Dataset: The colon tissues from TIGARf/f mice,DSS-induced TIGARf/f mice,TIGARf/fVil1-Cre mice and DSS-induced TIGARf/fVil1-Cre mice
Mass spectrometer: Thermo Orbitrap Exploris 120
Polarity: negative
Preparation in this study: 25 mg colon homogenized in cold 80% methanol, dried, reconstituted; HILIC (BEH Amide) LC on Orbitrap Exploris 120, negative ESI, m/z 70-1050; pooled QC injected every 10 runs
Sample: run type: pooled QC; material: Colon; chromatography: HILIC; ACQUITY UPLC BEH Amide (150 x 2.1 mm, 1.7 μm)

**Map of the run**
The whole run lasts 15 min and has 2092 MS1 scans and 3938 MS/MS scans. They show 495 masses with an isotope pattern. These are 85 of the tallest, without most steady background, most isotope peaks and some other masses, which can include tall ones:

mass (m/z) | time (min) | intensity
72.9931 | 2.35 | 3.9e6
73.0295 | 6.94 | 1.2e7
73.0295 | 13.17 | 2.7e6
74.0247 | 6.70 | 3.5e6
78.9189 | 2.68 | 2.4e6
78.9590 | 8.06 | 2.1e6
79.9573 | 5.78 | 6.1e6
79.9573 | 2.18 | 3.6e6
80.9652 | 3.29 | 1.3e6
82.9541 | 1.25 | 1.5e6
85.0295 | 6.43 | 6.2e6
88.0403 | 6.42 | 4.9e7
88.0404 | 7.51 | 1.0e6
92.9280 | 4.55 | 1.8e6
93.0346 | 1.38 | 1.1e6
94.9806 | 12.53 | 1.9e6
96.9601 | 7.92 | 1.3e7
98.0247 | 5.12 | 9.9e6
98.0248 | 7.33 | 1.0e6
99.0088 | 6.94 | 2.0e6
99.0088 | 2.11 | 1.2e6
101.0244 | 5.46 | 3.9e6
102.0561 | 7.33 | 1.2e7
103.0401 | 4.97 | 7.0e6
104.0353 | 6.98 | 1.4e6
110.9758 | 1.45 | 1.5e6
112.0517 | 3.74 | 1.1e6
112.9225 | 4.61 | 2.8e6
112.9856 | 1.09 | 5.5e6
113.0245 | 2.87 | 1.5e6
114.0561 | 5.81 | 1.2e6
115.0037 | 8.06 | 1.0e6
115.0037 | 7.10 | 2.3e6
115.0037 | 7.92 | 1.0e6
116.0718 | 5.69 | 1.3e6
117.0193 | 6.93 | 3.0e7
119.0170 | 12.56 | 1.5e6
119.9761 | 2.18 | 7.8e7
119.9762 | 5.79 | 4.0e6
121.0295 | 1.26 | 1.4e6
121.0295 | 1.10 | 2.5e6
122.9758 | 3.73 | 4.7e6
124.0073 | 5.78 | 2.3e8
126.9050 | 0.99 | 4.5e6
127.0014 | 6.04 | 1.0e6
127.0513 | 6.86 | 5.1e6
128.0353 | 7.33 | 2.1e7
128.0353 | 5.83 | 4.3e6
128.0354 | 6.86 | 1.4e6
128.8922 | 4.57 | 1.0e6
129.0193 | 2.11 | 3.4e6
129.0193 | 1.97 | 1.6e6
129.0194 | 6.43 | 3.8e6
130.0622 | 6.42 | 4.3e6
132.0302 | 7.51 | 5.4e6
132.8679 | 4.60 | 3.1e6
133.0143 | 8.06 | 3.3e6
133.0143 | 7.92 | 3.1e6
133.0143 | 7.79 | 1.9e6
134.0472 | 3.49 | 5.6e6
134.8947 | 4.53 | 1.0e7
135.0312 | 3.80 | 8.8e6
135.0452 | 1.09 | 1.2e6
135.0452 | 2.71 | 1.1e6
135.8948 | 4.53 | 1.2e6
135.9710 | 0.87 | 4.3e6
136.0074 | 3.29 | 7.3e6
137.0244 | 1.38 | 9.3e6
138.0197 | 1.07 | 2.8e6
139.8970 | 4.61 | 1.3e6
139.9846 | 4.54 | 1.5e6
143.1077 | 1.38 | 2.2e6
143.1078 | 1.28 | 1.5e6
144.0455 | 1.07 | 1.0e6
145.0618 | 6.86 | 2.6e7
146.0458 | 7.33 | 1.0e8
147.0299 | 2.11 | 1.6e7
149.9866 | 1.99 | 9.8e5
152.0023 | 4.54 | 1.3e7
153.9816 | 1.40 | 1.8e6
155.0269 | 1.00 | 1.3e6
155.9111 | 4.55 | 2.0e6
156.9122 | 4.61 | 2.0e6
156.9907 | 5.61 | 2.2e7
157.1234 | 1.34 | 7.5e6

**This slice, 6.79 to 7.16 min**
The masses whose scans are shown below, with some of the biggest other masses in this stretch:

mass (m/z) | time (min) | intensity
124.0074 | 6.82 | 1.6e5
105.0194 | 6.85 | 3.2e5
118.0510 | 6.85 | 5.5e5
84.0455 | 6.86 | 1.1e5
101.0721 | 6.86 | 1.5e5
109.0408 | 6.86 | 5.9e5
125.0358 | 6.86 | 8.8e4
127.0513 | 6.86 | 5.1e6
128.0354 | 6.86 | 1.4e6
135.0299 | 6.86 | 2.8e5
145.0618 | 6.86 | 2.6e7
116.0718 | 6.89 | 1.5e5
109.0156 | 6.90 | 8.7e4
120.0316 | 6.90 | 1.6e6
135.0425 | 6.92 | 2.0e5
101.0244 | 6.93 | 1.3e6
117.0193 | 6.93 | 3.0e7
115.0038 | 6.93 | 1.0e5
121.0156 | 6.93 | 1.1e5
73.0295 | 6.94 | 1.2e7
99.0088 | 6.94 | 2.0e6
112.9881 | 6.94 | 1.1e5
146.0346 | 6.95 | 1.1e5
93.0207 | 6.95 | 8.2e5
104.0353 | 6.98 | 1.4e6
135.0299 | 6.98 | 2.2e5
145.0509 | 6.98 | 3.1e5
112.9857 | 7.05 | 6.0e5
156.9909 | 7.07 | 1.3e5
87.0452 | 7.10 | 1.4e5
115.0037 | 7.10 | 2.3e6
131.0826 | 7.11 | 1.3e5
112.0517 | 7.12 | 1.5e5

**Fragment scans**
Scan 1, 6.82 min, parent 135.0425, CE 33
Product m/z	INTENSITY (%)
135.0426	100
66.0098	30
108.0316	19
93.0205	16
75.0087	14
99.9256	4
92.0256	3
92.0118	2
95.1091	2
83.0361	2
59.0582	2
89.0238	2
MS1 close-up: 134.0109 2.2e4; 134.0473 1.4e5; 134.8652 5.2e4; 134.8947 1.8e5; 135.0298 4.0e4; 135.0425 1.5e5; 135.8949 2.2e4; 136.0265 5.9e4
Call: C4H3N6-; most likely C4H4N6 as [M-H]-. No structure assigned. Estimated probability 0.97.

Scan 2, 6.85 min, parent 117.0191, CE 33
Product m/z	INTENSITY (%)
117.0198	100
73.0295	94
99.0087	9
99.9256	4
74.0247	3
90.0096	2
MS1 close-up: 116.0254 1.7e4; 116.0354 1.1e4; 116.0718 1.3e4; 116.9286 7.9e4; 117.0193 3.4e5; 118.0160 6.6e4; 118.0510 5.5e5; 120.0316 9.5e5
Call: Ion formula C4H5O4-; adduct and structure open. Estimated probability 1.00.

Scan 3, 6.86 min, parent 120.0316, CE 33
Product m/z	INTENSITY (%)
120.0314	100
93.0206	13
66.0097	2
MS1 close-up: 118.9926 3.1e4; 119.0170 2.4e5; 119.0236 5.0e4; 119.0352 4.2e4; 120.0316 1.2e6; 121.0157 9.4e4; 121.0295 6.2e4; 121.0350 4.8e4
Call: Ion formula C4H2N5-; adduct and structure open. Estimated probability 1.00.

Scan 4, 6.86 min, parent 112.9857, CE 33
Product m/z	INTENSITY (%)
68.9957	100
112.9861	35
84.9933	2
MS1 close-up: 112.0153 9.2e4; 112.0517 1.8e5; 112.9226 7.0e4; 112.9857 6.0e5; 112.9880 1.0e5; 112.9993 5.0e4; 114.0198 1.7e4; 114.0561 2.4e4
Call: [M-H]- of C2HF3O2; best candidate, uncertain: Trifluoroacetic acid, O=C(O)C(F)(F)F. Estimated probability 0.57.
Possible structures for C2HF3O2 [M-H]- (probability): Trifluoroacetic acid, O=C(O)C(F)(F)F (57%); none of these (43%)

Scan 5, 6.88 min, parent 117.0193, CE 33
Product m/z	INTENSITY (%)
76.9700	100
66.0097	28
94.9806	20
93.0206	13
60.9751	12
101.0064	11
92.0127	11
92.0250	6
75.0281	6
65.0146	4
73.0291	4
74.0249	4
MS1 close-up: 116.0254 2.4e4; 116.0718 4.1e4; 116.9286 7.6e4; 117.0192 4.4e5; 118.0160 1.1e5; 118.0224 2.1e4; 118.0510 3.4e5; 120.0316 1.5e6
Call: Ion formula C4H5O4-; adduct and structure open. This ion alone may not settle the call. Some main peaks are unassigned, so the spectrum may be mixed.

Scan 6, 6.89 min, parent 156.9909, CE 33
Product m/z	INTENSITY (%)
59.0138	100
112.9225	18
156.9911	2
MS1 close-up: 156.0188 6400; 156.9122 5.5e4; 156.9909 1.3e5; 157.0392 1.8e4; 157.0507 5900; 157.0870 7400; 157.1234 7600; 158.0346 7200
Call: Neutral losses: H3PO4 to 59.0138. Low-mass fragments fit 59.0138 C2H3O2-.

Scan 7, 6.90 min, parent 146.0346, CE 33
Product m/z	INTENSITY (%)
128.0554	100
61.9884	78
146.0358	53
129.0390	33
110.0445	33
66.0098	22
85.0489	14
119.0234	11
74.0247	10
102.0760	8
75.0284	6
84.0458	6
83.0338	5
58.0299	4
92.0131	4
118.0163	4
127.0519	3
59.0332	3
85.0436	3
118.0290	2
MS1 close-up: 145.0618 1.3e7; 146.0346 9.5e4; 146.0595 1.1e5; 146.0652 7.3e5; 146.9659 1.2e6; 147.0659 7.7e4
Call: Low-mass fragments fit 74.0247 C2H4NO2-. The spectrum may be mixed.

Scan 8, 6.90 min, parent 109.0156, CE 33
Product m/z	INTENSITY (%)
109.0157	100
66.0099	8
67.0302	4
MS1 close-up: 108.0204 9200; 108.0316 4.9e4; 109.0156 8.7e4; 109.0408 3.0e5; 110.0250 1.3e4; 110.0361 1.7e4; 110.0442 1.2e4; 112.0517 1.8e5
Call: C3HN4O-; most likely C3H2N4O as [M-H]-. No structure assigned. Estimated probability 0.84. The spectrum may be mixed.

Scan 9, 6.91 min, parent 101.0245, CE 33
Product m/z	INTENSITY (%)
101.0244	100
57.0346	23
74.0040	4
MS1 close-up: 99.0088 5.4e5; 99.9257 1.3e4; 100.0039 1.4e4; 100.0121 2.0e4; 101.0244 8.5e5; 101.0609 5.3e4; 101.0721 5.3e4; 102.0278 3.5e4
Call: Ion formula C4H5O3-; adduct and structure open. Estimated probability 1.00.

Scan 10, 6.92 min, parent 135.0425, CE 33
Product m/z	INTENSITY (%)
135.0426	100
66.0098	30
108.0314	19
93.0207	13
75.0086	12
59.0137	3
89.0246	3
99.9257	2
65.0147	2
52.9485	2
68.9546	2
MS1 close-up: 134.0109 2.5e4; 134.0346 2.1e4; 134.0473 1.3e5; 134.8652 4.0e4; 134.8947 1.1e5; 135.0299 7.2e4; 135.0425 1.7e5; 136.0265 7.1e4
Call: C4H3N6-; most likely C4H4N6 as [M-H]-. No structure assigned. Estimated probability 0.72. The spectrum may be mixed.

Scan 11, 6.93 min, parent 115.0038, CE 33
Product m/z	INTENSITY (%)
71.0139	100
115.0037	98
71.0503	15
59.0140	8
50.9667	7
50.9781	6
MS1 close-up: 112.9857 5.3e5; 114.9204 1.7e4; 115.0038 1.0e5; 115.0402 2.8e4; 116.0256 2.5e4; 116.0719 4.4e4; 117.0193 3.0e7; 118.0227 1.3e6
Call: Ion formula C4H3O4-; adduct and structure open. Estimated probability 1.00.

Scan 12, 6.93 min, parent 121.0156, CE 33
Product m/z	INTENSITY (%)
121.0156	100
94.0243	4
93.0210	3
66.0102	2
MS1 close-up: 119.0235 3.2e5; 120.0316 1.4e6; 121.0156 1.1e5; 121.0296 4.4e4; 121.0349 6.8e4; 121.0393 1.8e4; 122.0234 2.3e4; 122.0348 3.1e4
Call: Ion formula probably C4HN4O-. Estimated probability 0.77. The spectrum may be mixed.

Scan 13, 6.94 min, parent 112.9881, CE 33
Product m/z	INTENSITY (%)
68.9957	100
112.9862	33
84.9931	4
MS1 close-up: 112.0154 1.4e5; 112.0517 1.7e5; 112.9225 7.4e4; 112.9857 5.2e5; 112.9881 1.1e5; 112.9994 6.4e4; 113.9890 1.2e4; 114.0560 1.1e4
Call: C4HO4-; most likely C4H2O4 as [M-H]-. No structure assigned.

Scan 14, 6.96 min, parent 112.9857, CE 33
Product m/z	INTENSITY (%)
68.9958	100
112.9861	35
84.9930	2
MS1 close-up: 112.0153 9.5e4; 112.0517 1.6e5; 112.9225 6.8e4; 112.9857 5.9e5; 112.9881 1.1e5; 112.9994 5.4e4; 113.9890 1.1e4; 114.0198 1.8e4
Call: [M-H]- of C2HF3O2; best candidate, uncertain: Trifluoroacetic acid, O=C(O)C(F)(F)F. Estimated probability 0.57.
Possible structures for C2HF3O2 [M-H]- (probability): Trifluoroacetic acid, O=C(O)C(F)(F)F (57%); none of these (43%)

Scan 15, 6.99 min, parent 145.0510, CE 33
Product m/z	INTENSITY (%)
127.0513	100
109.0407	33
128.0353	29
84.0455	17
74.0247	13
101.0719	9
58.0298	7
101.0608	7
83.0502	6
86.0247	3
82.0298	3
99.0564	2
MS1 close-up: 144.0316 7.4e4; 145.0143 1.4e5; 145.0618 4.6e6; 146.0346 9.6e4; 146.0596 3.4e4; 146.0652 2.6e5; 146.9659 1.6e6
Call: Ion formula probably C6H9O4-. The spectrum may be mixed.

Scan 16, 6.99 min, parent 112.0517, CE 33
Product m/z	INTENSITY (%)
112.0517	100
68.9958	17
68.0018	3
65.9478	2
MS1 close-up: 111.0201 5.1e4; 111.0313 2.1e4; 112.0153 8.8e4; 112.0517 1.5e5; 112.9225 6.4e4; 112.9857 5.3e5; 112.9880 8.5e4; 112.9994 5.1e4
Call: Ion formula probably C4H6N3O-. This scan alone may not settle the call.

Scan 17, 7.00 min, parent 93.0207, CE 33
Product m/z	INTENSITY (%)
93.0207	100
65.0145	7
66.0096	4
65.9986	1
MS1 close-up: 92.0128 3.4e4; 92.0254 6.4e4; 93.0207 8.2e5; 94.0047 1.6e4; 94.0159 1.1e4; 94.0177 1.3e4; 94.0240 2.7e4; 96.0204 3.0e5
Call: C3HN4-; most likely C3H2N4 as [M-H]-. No structure assigned.

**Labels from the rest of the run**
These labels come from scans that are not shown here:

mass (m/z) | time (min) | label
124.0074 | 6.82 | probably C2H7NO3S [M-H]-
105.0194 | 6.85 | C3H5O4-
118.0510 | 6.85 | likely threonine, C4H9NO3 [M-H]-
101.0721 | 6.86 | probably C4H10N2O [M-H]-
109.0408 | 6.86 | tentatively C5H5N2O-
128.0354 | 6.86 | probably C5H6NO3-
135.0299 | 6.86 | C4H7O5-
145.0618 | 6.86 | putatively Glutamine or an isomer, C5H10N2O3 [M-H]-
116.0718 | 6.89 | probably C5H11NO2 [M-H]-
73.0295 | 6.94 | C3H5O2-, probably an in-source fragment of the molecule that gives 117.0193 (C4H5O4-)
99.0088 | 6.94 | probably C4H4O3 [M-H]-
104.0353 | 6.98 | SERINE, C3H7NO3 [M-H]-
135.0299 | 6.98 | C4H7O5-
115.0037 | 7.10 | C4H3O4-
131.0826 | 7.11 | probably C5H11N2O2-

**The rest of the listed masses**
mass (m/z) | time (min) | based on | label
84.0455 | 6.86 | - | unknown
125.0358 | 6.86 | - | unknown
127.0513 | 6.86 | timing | probably [M-H-H2O]- of the molecule that gives 145.0618 (putatively Glutamine or an isomer)
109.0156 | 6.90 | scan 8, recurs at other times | probably C3H2N4O [M-H]- (the spectrum may be mixed) (perhaps background, or a peak's tail)
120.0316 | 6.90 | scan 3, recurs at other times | C4H2N5- (perhaps background, or a peak's tail)
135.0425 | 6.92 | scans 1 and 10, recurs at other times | probably C4H4N6 [M-H]- (perhaps background, or a peak's tail)
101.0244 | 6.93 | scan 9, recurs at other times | C4H5O3- (perhaps background, or a peak's tail)
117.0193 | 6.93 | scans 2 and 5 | C4H5O4-
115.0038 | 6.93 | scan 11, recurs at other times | C4H3O4- (perhaps background, or a peak's tail)
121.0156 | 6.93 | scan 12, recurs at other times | tentatively C4HN4O- (the spectrum may be mixed) (perhaps background, or a peak's tail)
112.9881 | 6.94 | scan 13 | probably C4H2O4 [M-H]-
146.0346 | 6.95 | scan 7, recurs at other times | unknown (perhaps background, or a peak's tail)
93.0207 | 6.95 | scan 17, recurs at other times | probably C3H2N4 [M-H]- (perhaps background, or a peak's tail)
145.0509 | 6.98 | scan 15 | tentatively C6H9O4- (the spectrum may be mixed)
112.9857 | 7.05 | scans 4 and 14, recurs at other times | tentatively Trifluoroacetic acid, C2HF3O2 [M-H]-, usually a lab contaminant (perhaps background, or a peak's tail)
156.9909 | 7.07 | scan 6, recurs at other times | unknown (perhaps background, or a peak's tail)
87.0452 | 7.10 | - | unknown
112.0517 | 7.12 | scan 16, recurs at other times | tentatively C4H6N3O- (perhaps background, or a peak's tail)

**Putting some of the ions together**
- At 6.86 min, 2 masses probably come from one molecule, putatively Glutamine or an isomer (C5H10N2O3): 145.0618 [M-H]- and 127.0513 [M-H-H2O]-.